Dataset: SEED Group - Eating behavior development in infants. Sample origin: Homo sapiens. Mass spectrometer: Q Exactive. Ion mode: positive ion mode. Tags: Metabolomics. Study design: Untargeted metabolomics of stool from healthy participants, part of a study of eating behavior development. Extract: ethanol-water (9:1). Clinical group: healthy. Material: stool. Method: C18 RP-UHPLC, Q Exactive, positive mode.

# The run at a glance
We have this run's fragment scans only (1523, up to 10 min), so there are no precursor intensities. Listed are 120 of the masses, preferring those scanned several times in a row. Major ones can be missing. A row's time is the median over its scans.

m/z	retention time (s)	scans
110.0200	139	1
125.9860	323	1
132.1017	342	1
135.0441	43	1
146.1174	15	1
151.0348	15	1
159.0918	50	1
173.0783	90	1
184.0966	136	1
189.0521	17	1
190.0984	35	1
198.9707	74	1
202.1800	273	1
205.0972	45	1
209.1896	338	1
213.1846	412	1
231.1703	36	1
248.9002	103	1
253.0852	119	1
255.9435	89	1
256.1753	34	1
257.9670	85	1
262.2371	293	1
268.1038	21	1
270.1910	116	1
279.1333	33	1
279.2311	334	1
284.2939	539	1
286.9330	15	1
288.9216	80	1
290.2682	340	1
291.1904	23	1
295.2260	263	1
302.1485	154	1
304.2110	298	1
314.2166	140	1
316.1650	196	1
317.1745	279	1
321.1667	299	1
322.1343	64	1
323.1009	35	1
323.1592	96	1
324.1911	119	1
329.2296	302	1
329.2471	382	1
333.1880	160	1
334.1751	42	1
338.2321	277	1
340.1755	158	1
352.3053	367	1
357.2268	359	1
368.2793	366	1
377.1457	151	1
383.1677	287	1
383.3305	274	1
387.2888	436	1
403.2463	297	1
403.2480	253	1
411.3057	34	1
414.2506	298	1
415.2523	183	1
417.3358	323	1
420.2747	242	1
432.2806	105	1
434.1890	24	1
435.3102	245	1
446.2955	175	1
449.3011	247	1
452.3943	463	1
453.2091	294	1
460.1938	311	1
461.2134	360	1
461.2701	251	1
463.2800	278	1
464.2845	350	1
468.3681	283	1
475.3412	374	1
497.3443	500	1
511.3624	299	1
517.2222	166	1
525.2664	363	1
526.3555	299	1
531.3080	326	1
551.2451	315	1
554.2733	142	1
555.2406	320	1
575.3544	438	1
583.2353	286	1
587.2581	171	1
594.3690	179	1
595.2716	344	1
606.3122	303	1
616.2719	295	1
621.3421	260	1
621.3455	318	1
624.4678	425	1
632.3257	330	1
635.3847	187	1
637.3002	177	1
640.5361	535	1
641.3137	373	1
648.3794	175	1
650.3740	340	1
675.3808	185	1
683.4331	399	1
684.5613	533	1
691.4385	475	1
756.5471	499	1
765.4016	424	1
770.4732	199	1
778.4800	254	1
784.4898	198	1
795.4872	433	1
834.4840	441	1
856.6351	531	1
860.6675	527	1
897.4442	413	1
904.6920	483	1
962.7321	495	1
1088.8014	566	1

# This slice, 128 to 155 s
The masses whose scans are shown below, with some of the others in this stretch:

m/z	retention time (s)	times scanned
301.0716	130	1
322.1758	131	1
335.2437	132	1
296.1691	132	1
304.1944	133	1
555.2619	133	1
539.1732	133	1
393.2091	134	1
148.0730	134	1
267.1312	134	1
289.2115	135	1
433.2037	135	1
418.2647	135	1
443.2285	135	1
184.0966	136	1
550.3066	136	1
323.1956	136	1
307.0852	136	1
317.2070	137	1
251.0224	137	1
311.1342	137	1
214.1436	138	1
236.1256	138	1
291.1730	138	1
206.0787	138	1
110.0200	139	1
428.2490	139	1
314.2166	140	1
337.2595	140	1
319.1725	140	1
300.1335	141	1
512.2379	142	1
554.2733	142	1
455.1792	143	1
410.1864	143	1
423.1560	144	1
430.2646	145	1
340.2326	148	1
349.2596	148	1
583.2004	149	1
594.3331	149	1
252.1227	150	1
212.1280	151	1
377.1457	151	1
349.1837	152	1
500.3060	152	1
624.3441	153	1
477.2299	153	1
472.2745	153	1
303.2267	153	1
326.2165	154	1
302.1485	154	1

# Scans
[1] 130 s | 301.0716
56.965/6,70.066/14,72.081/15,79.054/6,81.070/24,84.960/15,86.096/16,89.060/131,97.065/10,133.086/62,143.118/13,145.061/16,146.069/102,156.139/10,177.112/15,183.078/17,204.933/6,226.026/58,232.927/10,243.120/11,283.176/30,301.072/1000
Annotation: [M+Na]+ of C12H14N4O2S, probably Sulfisomidine, Cc1cc(NS(=O)(=O)c2ccc(N)cc2)nc(C)n1. Likely class: Benzene and substituted derivatives.
Assigned peaks: 70.066 C4H8N+; 72.081 C4H10N+; 79.054 C6H7+; 81.070 C6H9+; 97.065 C6H9O+; 145.061 C6H8N3Na+•; 146.069 C6H9N3Na+; 301.072 C12H14N4NaO2S+ precursor
Candidates for C12H14N4O2S [M+Na]+, with the chance of each: Sulfisomidine, Cc1cc(NS(=O)(=O)c2ccc(N)cc2)nc(C)n1, p=0.81; none of these, p=0.19

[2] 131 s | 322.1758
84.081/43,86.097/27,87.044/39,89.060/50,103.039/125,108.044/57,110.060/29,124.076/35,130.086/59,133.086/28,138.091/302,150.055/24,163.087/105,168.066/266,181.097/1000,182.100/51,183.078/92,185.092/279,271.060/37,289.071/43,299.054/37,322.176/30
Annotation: Likely formula C16H23N3O4 ([M+H]+, ion C16H24N3O4+). A better scan would help confirm this.
Assigned peaks: 84.081 C5H10N+; 103.039 C4H7O3+; 108.044 C6H6NO+; 130.086 C6H12NO2+; 138.091 C8H12NO+; 163.087 C9H11N2O+; 168.066 C8H10NO3+; 181.097 C9H13N2O2+; 185.092 C8H13N2O3+; 322.176 C16H24N3O4+ precursor
Candidates for C16H23N3O4 [M+H]+, with the chance of each: Gly-Phe-Val, CC(C)C(NC(=O)C(Cc1ccccc1)NC(=O)CN)C(=O)O, p=0.20; none of these, p=0.80

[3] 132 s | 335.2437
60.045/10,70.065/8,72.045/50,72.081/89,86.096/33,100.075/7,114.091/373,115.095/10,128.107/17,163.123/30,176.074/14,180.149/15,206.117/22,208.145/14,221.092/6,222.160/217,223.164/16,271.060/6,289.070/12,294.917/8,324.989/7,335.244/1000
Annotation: Tentative composition C18H31N4O2+. This ion alone may not settle the call.
Assigned peaks: 72.045 C3H6NO+; 72.081 C4H10N+; 86.096 C5H12N+; 114.091 C6H12NO+; 128.107 C7H14NO+; 163.123 C10H15N2+; 180.149 C10H18N3+; 206.117 C12H16NO2+; 222.160 C12H20N3O+; 335.244 C18H31N4O2+ precursor

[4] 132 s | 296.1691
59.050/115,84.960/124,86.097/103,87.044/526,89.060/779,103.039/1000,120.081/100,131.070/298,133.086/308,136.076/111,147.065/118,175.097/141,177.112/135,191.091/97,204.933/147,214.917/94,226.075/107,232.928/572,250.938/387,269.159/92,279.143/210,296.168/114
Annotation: [M+NH4]+ of C12H22O7; best candidate, uncertain: 1,4,7,10,13,16-hexaoxacyclooctadecan-2-one, O=C1COCCOCCOCCOCCOCCO1.
Assigned peaks: 59.050 C3H7O+; 87.044 C4H7O2+; 89.060 C4H9O2+; 103.039 C4H7O3+; 131.070 C6H11O3+; 147.065 C6H11O4+; 175.097 C8H15O4+; 177.112 C8H17O4+; 191.091 C8H15O5+; 269.159 C11H25O7+ loss of HCN; 279.143 C12H23O7+ loss of NH3; 296.168 C12H26NO7+ precursor
Candidates for C12H22O7 [M+NH4]+, with the chance of each: 1,4,7,10,13,16-hexaoxacyclooctadecan-2-one, O=C1COCCOCCOCCOCCOCCO1, p=0.61; none of these, p=0.39

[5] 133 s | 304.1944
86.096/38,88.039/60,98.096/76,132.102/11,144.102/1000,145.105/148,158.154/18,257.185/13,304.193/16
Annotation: Tentative formulas, best first: C15H30NO3S+ 0.36. Fragments with one fitting formula: 144.102 C7H14NO2+, 98.096 C6H12N+, 88.039 C3H6NO2+.

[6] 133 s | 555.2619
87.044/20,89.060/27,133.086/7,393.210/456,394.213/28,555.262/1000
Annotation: Likely formula C22H44O14 ([M+Na]+, ion C22H44NaO14+).
Assigned peaks: 87.044 C4H7O2+; 89.060 C4H9O2+; 393.210 C16H34NaO9+; 555.262 C22H44NaO14+ precursor
Candidates for C22H44O14 [M+Na]+, with the chance of each: OCCOCCOCCOCCOCCOCCOCCOCCOC1OC(CO)C(O)C(O)C1O (in silico), p=0.18; none of these, p=0.82

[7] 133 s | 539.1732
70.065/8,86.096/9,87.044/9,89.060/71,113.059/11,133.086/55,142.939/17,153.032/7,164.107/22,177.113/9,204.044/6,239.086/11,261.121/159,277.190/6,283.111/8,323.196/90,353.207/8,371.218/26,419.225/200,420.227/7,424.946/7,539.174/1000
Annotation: Fragments with one fitting formula: 164.107 C10H14NO+, 113.059 C6H9O2+, 89.060 C4H9O2+.

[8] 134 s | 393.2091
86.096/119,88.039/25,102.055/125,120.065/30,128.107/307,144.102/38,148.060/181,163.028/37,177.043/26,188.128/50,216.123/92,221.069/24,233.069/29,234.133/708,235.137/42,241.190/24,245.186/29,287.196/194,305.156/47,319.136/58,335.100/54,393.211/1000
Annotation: Fragments with one fitting formula: 144.102 C7H14NO2+, 128.107 C7H14NO+, 102.055 C4H8NO2+, 86.096 C5H12N+.

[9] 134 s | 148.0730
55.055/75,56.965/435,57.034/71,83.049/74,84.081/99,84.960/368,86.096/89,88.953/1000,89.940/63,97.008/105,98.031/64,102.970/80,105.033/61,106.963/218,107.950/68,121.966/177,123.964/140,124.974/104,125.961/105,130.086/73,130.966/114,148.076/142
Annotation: The ion is C7H11NNaO+. This ion alone may not settle the call. Much of the strong signal is not assigned to this ion.

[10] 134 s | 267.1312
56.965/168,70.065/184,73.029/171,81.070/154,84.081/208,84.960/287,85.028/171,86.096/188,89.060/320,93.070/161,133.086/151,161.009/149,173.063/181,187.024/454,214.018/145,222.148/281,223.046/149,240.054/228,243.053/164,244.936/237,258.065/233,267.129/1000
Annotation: Fragments with one fitting formula: 93.070 C7H9+, 89.060 C4H9O2+, 86.096 C5H12N+, 85.028 C4H5O2+, 84.081 C5H10N+, 81.070 C6H9+, 73.029 C3H5O2+, 70.065 C4H8N+.

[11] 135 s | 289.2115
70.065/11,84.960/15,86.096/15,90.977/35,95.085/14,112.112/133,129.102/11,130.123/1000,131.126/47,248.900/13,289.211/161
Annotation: Likely formula C14H28N2O4 ([M+H]+, ion C14H29N2O4+). Likely class: Carboxylic acids and derivatives.
Assigned peaks: 112.112 C7H14N+; 130.123 C7H16NO+; 289.211 C14H29N2O4+ precursor

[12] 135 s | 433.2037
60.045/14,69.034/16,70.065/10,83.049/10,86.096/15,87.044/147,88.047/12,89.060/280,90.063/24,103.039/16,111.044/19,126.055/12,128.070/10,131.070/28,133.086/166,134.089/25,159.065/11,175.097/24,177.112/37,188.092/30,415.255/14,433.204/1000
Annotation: Tentative composition C18H34NaO10+. This ion alone may not settle the call.
Assigned peaks: 69.034 C4H5O+; 87.044 C4H7O2+; 89.060 C4H9O2+; 103.039 C4H7O3+; 111.044 C6H7O2+; 131.070 C6H11O3+; 175.097 C8H15O4+; 177.112 C8H17O4+; 433.204 C18H34NaO10+ precursor

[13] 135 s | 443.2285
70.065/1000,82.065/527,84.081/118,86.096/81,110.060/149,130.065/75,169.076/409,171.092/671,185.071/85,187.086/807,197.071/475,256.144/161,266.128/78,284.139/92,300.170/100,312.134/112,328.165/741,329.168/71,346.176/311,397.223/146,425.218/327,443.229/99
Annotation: Likely formula C23H30N4O5 ([M+H]+, ion C23H31N4O5+).
Assigned peaks: 70.065 C4H8N+; 82.065 C5H8N+; 84.081 C5H10N+; 86.096 C5H12N+; 110.060 C6H8NO+; 130.065 C9H8N+; 169.076 C11H9N2+; 171.092 C11H11N2+; 185.071 C11H9N2O+; 187.086 C11H11N2O+; 197.071 C12H9N2O+; 256.144 C15H18N3O+; 266.128 C16H16N3O+; 284.139 C16H18N3O2+; 300.170 C17H22N3O2+; 312.134 C17H18N3O3+; 328.165 C18H22N3O3+; 346.176 C18H24N3O4+ loss of C5H7NO; 397.223 C22H29N4O3+ loss of CH2O2; 425.218 C23H29N4O4+ loss of H2O; 443.229 C23H31N4O5+ precursor

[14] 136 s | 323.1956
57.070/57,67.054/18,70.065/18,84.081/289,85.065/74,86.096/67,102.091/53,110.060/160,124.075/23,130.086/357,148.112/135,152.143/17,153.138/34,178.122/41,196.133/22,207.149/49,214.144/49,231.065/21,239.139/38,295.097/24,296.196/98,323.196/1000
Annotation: Tentative composition C17H27N2O4+.
Assigned peaks: 57.070 C4H9+; 67.054 C5H7+; 70.065 C4H8N+; 84.081 C5H10N+; 85.065 C5H9O+; 86.096 C5H12N+; 102.091 C5H12NO+; 110.060 C6H8NO+; 124.075 C7H10NO+; 130.086 C6H12NO2+; 148.112 C10H14N+; 152.143 C10H18N+; 153.138 C9H17N2+; 178.122 C11H16NO+; 196.133 C11H18NO2+; 207.149 C12H19N2O+; 214.144 C11H20NO3+; 239.139 C12H19N2O3+ loss of C5H8O; 323.196 C17H27N2O4+ precursor

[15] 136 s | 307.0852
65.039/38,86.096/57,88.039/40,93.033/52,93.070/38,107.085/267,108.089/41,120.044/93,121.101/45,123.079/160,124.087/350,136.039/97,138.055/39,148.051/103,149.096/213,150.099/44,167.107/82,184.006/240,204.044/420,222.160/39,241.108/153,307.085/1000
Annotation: [M+H]+ of C13H14N4O3S; best candidate, uncertain: Cc1cc(C)nc(NS(=O)(=O)c2ccc(NC=O)cc2)n1.
Assigned peaks: 65.039 C5H5+; 88.039 C3H6NO2+; 93.033 C6H5O+; 93.070 C7H9+; 107.085 C8H11+; 120.044 C7H6NO+; 121.101 C9H13+; 123.079 C6H9N3+•; 124.087 C6H10N3+; 136.039 C7H6NO2+; 138.055 C7H8NO2+; 148.051 C7H6N3O+; 149.096 C10H13O+; 184.006 C7H6NO3S+; 204.044 C6H10N3O3S+; 241.108 C13H13N4O+ loss of H2O2S; 307.085 C13H15N4O3S+ precursor
Candidates for C13H14N4O3S [M+H]+, with the chance of each: Cc1cc(C)nc(NS(=O)(=O)c2ccc(NC=O)cc2)n1, p=0.70; none of these, p=0.30

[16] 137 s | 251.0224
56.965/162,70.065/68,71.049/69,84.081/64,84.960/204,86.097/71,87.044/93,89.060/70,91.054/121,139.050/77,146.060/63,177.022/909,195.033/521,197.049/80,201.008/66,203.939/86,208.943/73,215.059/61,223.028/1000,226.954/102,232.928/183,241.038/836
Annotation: Probably not a sample metabolite as such: calcium adduct ion, CaC10H11O5+.

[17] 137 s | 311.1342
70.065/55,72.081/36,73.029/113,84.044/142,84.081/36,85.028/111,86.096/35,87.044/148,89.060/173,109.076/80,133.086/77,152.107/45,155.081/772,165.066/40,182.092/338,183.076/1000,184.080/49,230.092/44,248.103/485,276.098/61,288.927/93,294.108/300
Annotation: Formula C13H18N4O5 ([M+H]+), rings plus double bonds: 7. No structure assigned.
Assigned peaks: 70.065 C4H8N+; 73.029 C3H5O2+; 84.044 C4H6NO+; 85.028 C4H5O2+; 87.044 C4H7O2+; 89.060 C4H9O2+; 109.076 C6H9N2+; 152.107 C9H14NO+; 155.081 C7H11N2O2+; 165.066 C8H9N2O2+; 182.092 C8H12N3O2+; 183.076 C8H11N2O3+; 230.092 C12H12N3O2+; 248.103 C12H14N3O3+ loss of CH5NO2; 276.098 C13H14N3O4+ loss of H2O + NH3; 294.108 C13H16N3O5+ loss of NH3

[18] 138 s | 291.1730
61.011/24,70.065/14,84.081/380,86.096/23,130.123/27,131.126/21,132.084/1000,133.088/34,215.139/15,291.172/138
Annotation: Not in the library, but it fragments like Met-Leu (CSCCC(N)C(=O)NC(CC(C)C)C(=O)O) offset by +28.0313 = +C2H4. So [M+H]+ of C13H26N2O3S.
Assigned peaks: 61.011 C2H5S+; 70.065 C4H8N+; 84.081 C5H10N+; 86.096 C5H12N+; 132.084 C6H14NS+; 215.139 C10H19N2O3+ loss of C3H8S; 291.172 C13H27N2O3S+ precursor

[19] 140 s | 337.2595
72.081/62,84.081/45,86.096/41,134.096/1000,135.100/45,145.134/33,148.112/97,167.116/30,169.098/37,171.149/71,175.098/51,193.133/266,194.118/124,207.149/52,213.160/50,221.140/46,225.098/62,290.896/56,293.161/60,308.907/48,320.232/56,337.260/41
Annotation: Tentative composition C18H33N4O2+.
Assigned peaks: 72.081 C4H10N+; 84.081 C5H10N+; 86.096 C5H12N+; 134.096 C9H12N+; 148.112 C10H14N+; 171.149 C9H19N2O+; 175.098 C9H11N4+; 193.133 C11H17N2O+; 194.118 C11H16NO2+; 207.149 C12H19N2O+; 213.160 C11H21N2O2+; 337.260 C18H33N4O2+ precursor

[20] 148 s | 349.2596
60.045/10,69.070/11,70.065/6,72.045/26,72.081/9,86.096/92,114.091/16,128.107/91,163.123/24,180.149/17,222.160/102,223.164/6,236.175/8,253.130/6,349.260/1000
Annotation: Tentative formulas, best first: C19H33N4O2+ 0.75. The first would be C19H32N4O2 as [M+H]+. If C19H33N4O2+: assigned ions: 236.175 C13H22N3O+, 222.160 C12H20N3O+, 180.149 C10H18N3+, 163.123 C10H15N2+, 128.107 C7H14NO+, 114.091 C6H12NO+, 86.096 C5H12N+, 72.081 C4H10N+, 72.045 C3H6NO+, 70.065 C4H8N+, 69.070 C5H9+, 60.045 C2H6NO+.

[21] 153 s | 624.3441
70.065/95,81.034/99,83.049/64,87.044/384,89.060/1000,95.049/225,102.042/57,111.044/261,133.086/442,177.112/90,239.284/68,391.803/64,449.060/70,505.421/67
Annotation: Tentative formulas, best first: C25H54NO16+ 0.28. Fragments with one fitting formula: 111.044 C6H7O2+, 95.049 C6H7O+, 89.060 C4H9O2+, 87.044 C4H7O2+, 83.049 C5H7O+, 81.034 C5H5O+, 70.065 C4H8N+.

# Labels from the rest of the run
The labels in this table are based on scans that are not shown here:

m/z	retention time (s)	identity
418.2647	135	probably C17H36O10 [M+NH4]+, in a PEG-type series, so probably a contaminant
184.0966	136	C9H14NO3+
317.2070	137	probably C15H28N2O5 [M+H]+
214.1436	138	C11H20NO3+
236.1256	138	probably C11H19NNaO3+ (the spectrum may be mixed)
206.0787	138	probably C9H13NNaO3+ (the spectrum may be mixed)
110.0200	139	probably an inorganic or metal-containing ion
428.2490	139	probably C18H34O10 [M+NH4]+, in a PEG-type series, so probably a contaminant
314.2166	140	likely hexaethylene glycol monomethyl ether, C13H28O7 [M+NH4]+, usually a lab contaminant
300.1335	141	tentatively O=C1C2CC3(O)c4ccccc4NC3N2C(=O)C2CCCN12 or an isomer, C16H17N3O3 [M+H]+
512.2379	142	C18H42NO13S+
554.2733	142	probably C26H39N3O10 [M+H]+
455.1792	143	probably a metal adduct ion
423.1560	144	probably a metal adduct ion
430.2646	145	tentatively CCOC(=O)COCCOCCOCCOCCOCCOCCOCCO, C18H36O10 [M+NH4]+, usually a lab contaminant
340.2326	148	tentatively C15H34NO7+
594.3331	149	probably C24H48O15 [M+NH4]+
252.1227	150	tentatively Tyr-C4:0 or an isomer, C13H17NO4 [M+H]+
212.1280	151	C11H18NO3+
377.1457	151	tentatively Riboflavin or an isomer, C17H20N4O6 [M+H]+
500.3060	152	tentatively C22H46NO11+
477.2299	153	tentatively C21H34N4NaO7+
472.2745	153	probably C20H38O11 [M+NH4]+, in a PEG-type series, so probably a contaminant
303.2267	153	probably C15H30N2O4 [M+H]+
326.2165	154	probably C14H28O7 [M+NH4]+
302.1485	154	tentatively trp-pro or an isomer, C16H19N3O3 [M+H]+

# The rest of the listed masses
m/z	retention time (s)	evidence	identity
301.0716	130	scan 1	likely Sulfisomidine, C12H14N4O2S [M+Na]+, often an added standard
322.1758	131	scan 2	probably C16H23N3O4 [M+H]+
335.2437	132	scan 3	tentatively C18H31N4O2+
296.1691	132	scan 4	tentatively 1,4,7,10,13,16-hexaoxacyclooctadecan-2-one, C12H22O7 [M+NH4]+, usually a lab contaminant
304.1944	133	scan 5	unknown
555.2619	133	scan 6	probably C22H44O14 [M+Na]+
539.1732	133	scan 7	unknown
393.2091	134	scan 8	unknown
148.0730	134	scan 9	probably C7H11NNaO+ (the spectrum may be mixed)
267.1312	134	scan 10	unknown
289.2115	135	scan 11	probably C14H28N2O4 [M+H]+
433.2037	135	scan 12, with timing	probably [M+Na]+ of the molecule that gives 428.2490 (C18H34O10), in a PEG-type series, so probably a contaminant
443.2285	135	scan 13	probably C23H30N4O5 [M+H]+
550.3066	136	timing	probably [M+NH4]+ of the molecule that gives 555.2619 (C22H44O14)
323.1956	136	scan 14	tentatively C17H27N2O4+
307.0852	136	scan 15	tentatively Cc1cc(C)nc(NS(=O)(=O)c2ccc(NC=O)cc2)n1, C13H14N4O3S [M+H]+
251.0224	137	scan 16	probably a calcium adduct ion
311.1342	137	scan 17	probably C13H18N4O5 [M+H]+
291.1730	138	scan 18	probably C13H26N2O3S [M+H]+
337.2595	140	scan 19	tentatively C18H33N4O2+
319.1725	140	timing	probably [M+Na]+ of the molecule that gives 314.2166 (likely hexaethylene glycol monomethyl ether), usually a lab contaminant
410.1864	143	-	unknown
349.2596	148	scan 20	unknown
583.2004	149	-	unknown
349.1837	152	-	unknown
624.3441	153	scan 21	unknown

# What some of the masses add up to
- At 133 s, 2 masses probably come from one molecule, C22H44O14: 555.2619 [M+Na]+ and 550.3066 [M+NH4]+.
- At 139 s, 2 masses probably come from one molecule, C18H34O10, in a PEG-type series, so probably a contaminant: 428.2490 [M+NH4]+ and 433.2037 [M+Na]+.
- At 140 s, 2 masses probably come from one molecule, likely hexaethylene glycol monomethyl ether (C13H28O7), usually a lab contaminant: 314.2166 [M+NH4]+ and 319.1725 [M+Na]+.